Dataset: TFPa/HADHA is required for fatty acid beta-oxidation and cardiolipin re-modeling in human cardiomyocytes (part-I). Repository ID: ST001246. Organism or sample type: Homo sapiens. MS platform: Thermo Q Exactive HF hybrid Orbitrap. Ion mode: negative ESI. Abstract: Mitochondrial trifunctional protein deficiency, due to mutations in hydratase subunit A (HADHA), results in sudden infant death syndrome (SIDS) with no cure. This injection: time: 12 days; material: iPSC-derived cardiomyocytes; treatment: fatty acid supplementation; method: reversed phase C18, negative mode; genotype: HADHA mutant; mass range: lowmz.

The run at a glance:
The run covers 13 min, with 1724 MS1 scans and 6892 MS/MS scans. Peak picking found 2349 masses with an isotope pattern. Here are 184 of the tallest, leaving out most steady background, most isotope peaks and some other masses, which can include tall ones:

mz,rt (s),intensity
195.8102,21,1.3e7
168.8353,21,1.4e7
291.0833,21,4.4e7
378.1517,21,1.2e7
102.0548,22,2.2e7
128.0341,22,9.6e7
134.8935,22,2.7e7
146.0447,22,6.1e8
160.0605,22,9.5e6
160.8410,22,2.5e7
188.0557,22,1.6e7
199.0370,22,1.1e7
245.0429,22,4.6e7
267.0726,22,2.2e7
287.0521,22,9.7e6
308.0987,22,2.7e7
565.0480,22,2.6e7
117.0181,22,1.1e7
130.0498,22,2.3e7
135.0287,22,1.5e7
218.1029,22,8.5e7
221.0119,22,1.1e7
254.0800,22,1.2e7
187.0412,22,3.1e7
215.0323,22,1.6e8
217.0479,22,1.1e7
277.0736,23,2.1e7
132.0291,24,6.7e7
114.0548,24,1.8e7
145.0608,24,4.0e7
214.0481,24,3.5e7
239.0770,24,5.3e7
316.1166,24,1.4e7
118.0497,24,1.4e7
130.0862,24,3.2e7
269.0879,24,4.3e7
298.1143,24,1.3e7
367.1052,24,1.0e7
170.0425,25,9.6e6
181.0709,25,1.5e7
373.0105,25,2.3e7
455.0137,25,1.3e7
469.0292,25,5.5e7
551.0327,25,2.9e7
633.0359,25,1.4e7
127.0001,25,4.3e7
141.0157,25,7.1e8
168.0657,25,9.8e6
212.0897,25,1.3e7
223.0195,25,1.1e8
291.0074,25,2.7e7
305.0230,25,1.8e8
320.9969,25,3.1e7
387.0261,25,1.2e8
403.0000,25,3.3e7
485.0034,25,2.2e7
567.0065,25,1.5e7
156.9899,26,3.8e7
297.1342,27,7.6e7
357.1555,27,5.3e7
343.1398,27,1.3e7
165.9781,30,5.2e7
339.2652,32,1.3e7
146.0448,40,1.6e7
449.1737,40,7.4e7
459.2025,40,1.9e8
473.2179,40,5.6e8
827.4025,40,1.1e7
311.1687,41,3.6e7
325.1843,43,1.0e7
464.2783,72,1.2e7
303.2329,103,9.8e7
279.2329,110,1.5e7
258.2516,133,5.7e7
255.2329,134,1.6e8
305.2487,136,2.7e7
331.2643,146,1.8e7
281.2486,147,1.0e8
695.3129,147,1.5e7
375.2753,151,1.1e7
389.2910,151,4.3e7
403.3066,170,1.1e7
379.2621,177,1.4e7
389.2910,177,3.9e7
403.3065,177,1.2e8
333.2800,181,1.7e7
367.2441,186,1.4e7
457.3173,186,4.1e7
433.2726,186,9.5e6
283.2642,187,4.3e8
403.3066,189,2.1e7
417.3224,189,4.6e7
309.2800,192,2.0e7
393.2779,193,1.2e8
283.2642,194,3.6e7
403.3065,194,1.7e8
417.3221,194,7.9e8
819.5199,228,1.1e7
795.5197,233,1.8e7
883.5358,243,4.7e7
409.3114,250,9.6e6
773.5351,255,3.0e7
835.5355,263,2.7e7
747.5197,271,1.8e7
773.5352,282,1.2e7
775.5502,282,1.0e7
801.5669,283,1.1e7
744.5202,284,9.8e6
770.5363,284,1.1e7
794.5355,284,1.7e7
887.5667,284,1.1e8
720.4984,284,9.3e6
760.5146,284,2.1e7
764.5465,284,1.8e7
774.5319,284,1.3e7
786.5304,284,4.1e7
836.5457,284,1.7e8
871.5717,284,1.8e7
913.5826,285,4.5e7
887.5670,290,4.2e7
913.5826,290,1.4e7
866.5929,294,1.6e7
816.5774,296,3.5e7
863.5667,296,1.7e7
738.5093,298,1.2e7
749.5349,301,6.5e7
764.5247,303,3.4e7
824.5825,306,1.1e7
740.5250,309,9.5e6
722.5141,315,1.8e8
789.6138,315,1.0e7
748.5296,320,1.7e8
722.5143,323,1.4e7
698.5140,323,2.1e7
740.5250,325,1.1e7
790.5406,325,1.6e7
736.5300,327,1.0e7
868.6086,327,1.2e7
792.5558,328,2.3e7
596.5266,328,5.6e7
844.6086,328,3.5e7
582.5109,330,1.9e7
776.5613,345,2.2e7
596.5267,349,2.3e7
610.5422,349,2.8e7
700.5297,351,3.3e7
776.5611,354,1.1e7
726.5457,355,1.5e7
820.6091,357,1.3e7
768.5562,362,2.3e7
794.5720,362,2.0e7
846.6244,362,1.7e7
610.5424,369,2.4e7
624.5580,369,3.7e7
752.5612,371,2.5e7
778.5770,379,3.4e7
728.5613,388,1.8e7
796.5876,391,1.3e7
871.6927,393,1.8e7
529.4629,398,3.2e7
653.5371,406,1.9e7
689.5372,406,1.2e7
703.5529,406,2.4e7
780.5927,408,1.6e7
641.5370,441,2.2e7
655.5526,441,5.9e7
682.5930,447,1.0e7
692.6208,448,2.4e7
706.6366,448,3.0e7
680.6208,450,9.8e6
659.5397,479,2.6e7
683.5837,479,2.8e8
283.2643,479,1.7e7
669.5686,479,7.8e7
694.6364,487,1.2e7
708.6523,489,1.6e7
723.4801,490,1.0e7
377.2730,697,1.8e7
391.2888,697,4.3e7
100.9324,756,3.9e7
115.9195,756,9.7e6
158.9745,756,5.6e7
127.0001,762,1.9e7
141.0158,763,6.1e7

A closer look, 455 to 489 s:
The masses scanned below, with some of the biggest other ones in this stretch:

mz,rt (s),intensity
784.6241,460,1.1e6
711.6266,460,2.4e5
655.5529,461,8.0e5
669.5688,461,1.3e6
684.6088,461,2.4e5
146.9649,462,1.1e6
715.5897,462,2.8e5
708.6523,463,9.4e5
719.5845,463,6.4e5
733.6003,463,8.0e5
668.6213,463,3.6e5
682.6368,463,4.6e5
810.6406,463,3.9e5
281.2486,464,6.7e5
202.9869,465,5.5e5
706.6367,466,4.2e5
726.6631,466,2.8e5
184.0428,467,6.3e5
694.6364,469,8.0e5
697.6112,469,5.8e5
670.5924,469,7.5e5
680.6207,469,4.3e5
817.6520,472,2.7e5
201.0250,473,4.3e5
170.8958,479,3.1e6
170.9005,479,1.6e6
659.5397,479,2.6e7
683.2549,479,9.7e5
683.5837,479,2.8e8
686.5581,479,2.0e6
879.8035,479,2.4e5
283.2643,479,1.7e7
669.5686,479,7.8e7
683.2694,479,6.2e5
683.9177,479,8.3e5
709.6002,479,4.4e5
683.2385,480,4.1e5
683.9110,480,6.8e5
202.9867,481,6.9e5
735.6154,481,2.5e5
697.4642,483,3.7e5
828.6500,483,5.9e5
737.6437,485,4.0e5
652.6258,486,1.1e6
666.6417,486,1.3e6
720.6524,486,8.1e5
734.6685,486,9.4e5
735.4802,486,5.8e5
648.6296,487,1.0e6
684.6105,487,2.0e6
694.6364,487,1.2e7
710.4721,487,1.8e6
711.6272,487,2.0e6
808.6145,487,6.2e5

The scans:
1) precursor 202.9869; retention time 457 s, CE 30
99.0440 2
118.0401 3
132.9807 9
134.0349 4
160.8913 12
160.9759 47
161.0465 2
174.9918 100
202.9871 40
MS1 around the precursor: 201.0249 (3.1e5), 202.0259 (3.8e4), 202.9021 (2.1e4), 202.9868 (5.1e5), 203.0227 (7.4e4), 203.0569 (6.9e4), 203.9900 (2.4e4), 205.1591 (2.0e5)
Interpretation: Tentative formulas, best first: C5H4N2O5P- 0.57. If C5H4N2O5P-: assigned ions: 174.9918 C4H4N2O4P-, 160.9759 C3H2N2O4P-, 132.9807 C2H2N2O3P-. Neutral losses: CO to 174.9918, C2H2O to 160.9759.

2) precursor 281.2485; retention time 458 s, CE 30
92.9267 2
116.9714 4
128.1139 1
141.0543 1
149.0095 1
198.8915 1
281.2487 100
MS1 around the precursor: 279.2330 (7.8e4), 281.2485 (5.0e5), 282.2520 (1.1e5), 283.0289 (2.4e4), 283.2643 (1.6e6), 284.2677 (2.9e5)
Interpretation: Ion formula C18H33O2-; adduct and structure open. May be an in-source fragment.

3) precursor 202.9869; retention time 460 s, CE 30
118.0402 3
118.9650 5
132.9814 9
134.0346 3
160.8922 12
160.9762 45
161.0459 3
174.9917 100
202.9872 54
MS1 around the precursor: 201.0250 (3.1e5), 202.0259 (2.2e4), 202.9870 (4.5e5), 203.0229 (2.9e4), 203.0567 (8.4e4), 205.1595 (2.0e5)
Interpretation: Tentative formulas, best first: C6H4ClN2O4- 0.38. Neutral losses: CO to 174.9917, C2H2O to 160.9762.

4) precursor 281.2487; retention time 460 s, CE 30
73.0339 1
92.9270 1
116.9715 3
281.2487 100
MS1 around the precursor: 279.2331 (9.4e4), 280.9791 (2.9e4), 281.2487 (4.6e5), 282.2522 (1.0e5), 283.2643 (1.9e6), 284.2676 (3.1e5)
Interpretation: Reads as inorganic or metal-containing ion. A better scan would help confirm this.

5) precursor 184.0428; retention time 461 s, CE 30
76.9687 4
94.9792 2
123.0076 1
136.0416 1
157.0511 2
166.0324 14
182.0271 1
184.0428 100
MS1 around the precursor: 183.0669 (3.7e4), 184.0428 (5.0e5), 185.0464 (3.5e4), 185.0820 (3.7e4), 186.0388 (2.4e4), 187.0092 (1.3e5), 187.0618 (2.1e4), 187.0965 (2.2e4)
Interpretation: Neutral losses: H2O to 166.0324.

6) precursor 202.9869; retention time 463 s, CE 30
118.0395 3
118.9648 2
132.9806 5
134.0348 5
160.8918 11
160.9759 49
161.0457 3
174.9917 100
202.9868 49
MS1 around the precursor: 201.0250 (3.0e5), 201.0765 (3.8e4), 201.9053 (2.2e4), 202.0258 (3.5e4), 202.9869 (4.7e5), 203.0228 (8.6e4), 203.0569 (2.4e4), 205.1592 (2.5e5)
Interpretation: Tentative formulas, best first: C6H4ClN2O4- 0.20. Neutral losses: CO to 174.9917, C2H2O to 160.9759.

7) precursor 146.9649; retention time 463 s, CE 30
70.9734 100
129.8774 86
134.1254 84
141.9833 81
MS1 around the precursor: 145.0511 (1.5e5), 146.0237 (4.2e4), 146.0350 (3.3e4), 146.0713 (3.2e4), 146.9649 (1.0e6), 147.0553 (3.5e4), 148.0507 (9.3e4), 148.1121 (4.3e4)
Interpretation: Reads as inorganic or metal-containing ion.

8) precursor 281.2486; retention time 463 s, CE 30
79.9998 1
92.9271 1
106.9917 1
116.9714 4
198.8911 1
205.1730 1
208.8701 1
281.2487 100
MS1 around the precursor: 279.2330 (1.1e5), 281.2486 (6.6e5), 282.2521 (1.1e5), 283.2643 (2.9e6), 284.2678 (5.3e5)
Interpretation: Reads as inorganic or metal-containing ion. A better scan would help confirm this.

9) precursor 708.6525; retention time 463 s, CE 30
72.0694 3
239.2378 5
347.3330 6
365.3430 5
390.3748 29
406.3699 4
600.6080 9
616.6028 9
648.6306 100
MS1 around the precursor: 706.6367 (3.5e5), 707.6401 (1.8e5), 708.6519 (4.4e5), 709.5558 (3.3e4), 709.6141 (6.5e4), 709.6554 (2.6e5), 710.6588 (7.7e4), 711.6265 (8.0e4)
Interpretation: Tentatively the lipid Cer 42:1;O2 (C42H83NO3, [M+CH3COO]-).
Assigned peaks:
239.2378 C16H31O-
365.3430 C24H45O2-
390.3748 C26H48NO-
600.6080 C41H78NO-
616.6028 C41H78NO2- (loss of C3H8O3)
648.6306 C42H82NO3- (loss of C2H4O2)

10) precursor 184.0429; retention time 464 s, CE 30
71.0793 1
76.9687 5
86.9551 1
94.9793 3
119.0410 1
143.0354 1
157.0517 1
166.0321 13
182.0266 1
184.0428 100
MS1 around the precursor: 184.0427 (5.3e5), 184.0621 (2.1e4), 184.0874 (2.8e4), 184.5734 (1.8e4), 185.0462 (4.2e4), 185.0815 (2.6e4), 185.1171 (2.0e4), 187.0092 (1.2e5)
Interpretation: Neutral losses: H2O to 166.0321.

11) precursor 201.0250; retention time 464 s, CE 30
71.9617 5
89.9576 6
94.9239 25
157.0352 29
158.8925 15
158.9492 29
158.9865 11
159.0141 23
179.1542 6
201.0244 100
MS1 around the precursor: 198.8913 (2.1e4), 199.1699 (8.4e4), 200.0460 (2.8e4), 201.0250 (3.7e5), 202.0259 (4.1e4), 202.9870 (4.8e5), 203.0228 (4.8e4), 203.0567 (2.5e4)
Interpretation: Reads as inorganic or metal-containing ion.

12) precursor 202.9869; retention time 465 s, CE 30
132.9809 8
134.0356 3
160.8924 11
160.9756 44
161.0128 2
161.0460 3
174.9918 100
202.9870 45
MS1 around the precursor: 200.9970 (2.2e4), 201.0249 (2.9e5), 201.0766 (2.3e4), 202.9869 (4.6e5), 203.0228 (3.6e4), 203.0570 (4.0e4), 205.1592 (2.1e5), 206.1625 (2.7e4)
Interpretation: Tentative formulas, best first: C6H4ClN2O4- 0.36. Neutral losses: CO to 174.9918, C2H2O to 160.9756.

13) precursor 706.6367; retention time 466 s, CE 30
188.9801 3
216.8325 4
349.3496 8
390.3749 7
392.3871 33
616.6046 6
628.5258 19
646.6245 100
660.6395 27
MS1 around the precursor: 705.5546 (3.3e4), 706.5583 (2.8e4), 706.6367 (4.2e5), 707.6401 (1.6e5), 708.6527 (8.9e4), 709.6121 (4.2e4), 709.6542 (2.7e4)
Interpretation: Ion formula C44H84NO5-; adduct and structure open.

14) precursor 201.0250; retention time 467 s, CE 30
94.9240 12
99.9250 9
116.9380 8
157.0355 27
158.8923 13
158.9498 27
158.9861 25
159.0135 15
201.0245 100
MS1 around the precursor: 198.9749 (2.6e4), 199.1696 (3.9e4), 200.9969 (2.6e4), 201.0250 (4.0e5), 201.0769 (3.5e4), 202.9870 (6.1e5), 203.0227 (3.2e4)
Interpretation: Reads as inorganic or metal-containing ion.

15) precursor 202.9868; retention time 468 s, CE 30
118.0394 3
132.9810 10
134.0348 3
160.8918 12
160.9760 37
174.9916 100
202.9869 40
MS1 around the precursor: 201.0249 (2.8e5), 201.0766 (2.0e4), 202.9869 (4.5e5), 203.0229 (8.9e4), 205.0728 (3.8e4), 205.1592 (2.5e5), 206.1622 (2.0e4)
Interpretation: Tentative formulas, best first: C6H4ClN2O4- 0.36. Neutral losses: CO to 174.9916, C2H2O to 160.9760.

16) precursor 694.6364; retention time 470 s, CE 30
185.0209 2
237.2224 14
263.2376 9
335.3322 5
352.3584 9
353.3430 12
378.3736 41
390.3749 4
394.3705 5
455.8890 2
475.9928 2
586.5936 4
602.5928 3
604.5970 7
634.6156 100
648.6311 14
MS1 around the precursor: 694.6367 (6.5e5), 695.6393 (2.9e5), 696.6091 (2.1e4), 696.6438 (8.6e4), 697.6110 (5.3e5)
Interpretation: Ion formula C43H84NO5-; adduct and structure open. Likely class: Sphingolipids.
Assigned peaks:
237.2224 C16H29O-
263.2376 C18H31O-
335.3322 C23H43O-
352.3584 C23H46NO-
353.3430 C23H45O2-
378.3736 C25H48NO-
390.3749 C26H48NO-
634.6156 C41H80NO3- (loss of C2H4O2)
648.6311 C42H82NO3- (loss of CH2O2)

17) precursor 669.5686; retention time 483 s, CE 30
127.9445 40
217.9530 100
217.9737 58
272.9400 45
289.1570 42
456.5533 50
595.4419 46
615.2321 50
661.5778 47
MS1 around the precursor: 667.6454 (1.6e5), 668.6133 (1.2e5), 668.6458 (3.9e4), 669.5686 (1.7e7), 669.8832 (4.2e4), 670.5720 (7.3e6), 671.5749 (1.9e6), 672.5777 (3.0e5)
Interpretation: Tentative composition C40H77O7-. Some main peaks are unassigned, so the spectrum may be mixed.

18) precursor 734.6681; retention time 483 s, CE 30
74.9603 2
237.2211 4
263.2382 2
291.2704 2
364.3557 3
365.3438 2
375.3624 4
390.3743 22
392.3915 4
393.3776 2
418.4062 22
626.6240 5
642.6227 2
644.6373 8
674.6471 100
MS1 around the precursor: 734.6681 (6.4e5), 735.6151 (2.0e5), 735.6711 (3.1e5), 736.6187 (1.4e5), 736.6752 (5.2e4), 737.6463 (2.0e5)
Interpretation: C46H88NO5-; most likely C44H85NO3 as [M+CH3COO]-. No structure assigned. Likely class: Sphingolipids.
Assigned peaks:
390.3743 C26H48NO-
418.4062 C28H52NO-
626.6240 C43H80NO-
674.6471 C44H84NO3- (loss of C2H4O2)

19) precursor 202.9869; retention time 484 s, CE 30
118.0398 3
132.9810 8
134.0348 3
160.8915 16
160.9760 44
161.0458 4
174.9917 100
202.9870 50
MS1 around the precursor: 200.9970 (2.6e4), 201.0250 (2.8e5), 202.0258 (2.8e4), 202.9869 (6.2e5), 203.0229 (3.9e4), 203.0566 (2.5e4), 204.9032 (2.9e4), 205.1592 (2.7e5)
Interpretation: Tentative formulas, best first: C6H4ClN2O4- 0.58. If C6H4ClN2O4-: fragments: 174.9917 C5H4ClN2O3-, 160.9760 C4H2ClN2O3-, 132.9810 C3H2ClN2O2-. Neutral losses: CO to 174.9917, C2H2O to 160.9760.

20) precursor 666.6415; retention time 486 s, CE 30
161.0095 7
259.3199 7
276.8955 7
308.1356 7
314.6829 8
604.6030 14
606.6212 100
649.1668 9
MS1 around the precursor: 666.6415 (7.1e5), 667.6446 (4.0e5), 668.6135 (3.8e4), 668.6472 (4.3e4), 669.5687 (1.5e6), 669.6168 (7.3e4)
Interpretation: Ion formula C42H84NO4-; adduct and structure open.
Assigned peaks:
604.6030 C40H78NO2- (loss of C2H6O2)
606.6212 C40H80NO2- (loss of C2H4O2)

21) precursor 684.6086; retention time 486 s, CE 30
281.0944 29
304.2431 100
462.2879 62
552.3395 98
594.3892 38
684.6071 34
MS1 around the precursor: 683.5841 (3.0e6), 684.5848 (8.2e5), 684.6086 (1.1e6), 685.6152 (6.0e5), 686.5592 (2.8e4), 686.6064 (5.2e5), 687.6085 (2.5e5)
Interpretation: Tentative composition C42H83ClNO3-. This ion alone may not settle the call. Some main peaks are unassigned, so the spectrum may be mixed.

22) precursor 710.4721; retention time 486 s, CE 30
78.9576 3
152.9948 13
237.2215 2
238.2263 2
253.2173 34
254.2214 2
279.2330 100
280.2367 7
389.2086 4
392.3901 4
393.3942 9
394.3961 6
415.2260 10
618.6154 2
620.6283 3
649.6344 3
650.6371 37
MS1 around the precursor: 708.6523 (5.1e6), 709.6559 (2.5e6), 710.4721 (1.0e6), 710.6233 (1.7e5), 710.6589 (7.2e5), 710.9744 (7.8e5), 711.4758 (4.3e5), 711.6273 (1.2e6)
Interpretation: Reads as multiply charged ion. This ion alone may not settle the call.

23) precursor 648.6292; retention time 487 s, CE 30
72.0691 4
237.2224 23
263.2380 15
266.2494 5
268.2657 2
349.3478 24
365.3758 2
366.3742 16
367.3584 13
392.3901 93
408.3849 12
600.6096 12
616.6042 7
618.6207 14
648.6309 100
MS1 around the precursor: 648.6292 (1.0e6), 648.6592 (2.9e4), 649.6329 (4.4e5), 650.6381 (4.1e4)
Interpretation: C42H83NO3, [M-H]-: Cer 42:1;O2 or an isomer (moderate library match).
Assigned peaks:
237.2224 C16H29O-
263.2380 C18H31O-
266.2494 C17H32NO-
349.3478 C24H45O-
366.3742 C24H48NO-
367.3584 C24H47O2-
392.3901 C26H50NO-
408.3849 C26H50NO2-
648.6309 C42H82NO3- (precursor)

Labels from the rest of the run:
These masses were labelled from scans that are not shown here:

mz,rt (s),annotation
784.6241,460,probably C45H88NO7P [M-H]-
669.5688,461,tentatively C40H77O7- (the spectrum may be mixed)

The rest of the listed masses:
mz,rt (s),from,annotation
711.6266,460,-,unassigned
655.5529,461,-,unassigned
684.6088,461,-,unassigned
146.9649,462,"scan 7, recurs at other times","probably an inorganic or metal-containing ion (perhaps background, or a peak's tail)"
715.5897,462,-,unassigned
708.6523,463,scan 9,"tentatively Cer 42:1;O2, C42H83NO3 [M+CH3COO]-"
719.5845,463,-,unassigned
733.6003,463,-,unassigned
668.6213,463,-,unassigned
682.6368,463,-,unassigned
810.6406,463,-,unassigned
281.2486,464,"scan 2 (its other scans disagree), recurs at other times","probably C18H33O2- (perhaps background, or a peak's tail)"
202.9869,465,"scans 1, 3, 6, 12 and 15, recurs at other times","unassigned (perhaps background, or a peak's tail)"
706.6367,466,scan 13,probably C44H84NO5-
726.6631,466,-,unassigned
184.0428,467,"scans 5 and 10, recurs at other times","unassigned (perhaps background, or a peak's tail)"
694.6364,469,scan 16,"C43H84NO5-, which with 680.6207, 670.5924 and 697.6112 fits [M+CH3COO]- of C41H81NO3"
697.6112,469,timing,probably [M+NO3]- of the molecule that gives 694.6364 (C41H81NO3)
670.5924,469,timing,probably [M+Cl]- of the molecule that gives 694.6364 (C41H81NO3)
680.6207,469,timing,probably [M+HCOO]- of the molecule that gives 694.6364 (C41H81NO3)
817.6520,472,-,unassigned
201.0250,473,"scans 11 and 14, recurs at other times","probably an inorganic or metal-containing ion (perhaps background, or a peak's tail)"
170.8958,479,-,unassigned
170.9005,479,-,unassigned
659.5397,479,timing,probably [M+Cl]- of the molecule that gives 669.5686 (tentatively C39H76O5)
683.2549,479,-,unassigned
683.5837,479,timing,probably [M+CH3COO]- of the molecule that gives 669.5686 (tentatively C39H76O5)
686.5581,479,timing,probably [M+NO3]- of the molecule that gives 669.5686 (tentatively C39H76O5)
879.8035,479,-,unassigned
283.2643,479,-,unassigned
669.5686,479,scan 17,"tentatively C40H77O7- (the spectrum may be mixed), which with 683.5837, 659.5397 and 686.5581 fits [M+HCOO]- of C39H76O5"
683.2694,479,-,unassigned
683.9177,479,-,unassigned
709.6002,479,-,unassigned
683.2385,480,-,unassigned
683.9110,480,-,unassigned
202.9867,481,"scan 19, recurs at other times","unassigned (perhaps background, or a peak's tail)"
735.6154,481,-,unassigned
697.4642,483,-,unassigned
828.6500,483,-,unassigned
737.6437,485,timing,probably [M+NO3]- of the molecule that gives 734.6685 (C44H85NO3)
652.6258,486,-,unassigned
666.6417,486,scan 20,C42H84NO4-
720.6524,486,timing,probably [M+HCOO]- of the molecule that gives 734.6685 (C44H85NO3)
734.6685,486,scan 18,probably C44H85NO3 [M+CH3COO]-
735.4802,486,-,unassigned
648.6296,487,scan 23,"tentatively Cer 42:1;O2 or an isomer, C42H83NO3 [M-H]-"
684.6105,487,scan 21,tentatively C42H83ClNO3- (the spectrum may be mixed)
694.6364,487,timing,probably [M+HCOO]- of the molecule that gives 648.6296 (tentatively Cer 42:1;O2 or an isomer)
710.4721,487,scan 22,probably a multiply charged ion
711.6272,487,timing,probably [M+NO3]- of the molecule that gives 648.6296 (tentatively Cer 42:1;O2 or an isomer)
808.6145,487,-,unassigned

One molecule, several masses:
- At 469 s, 4 masses probably come from one molecule, C41H81NO3: 694.6364 [M+CH3COO]-, 680.6207 [M+HCOO]-, 670.5924 [M+Cl]- and 697.6112 [M+NO3]-.
- At 479 s, 4 masses probably come from one molecule, C39H76O5: 669.5686 [M+HCOO]-, 683.5837 [M+CH3COO]-, 659.5397 [M+Cl]- and 686.5581 [M+NO3]-.
- At 486 s, 3 masses probably come from one molecule, C44H85NO3: 734.6685 [M+CH3COO]-, 720.6524 [M+HCOO]- and 737.6437 [M+NO3]-.
- At 487 s, 3 masses probably come from one molecule, tentatively Cer 42:1;O2 or an isomer (C42H83NO3): 648.6296 [M-H]-, 694.6364 [M+HCOO]- and 711.6272 [M+NO3]-.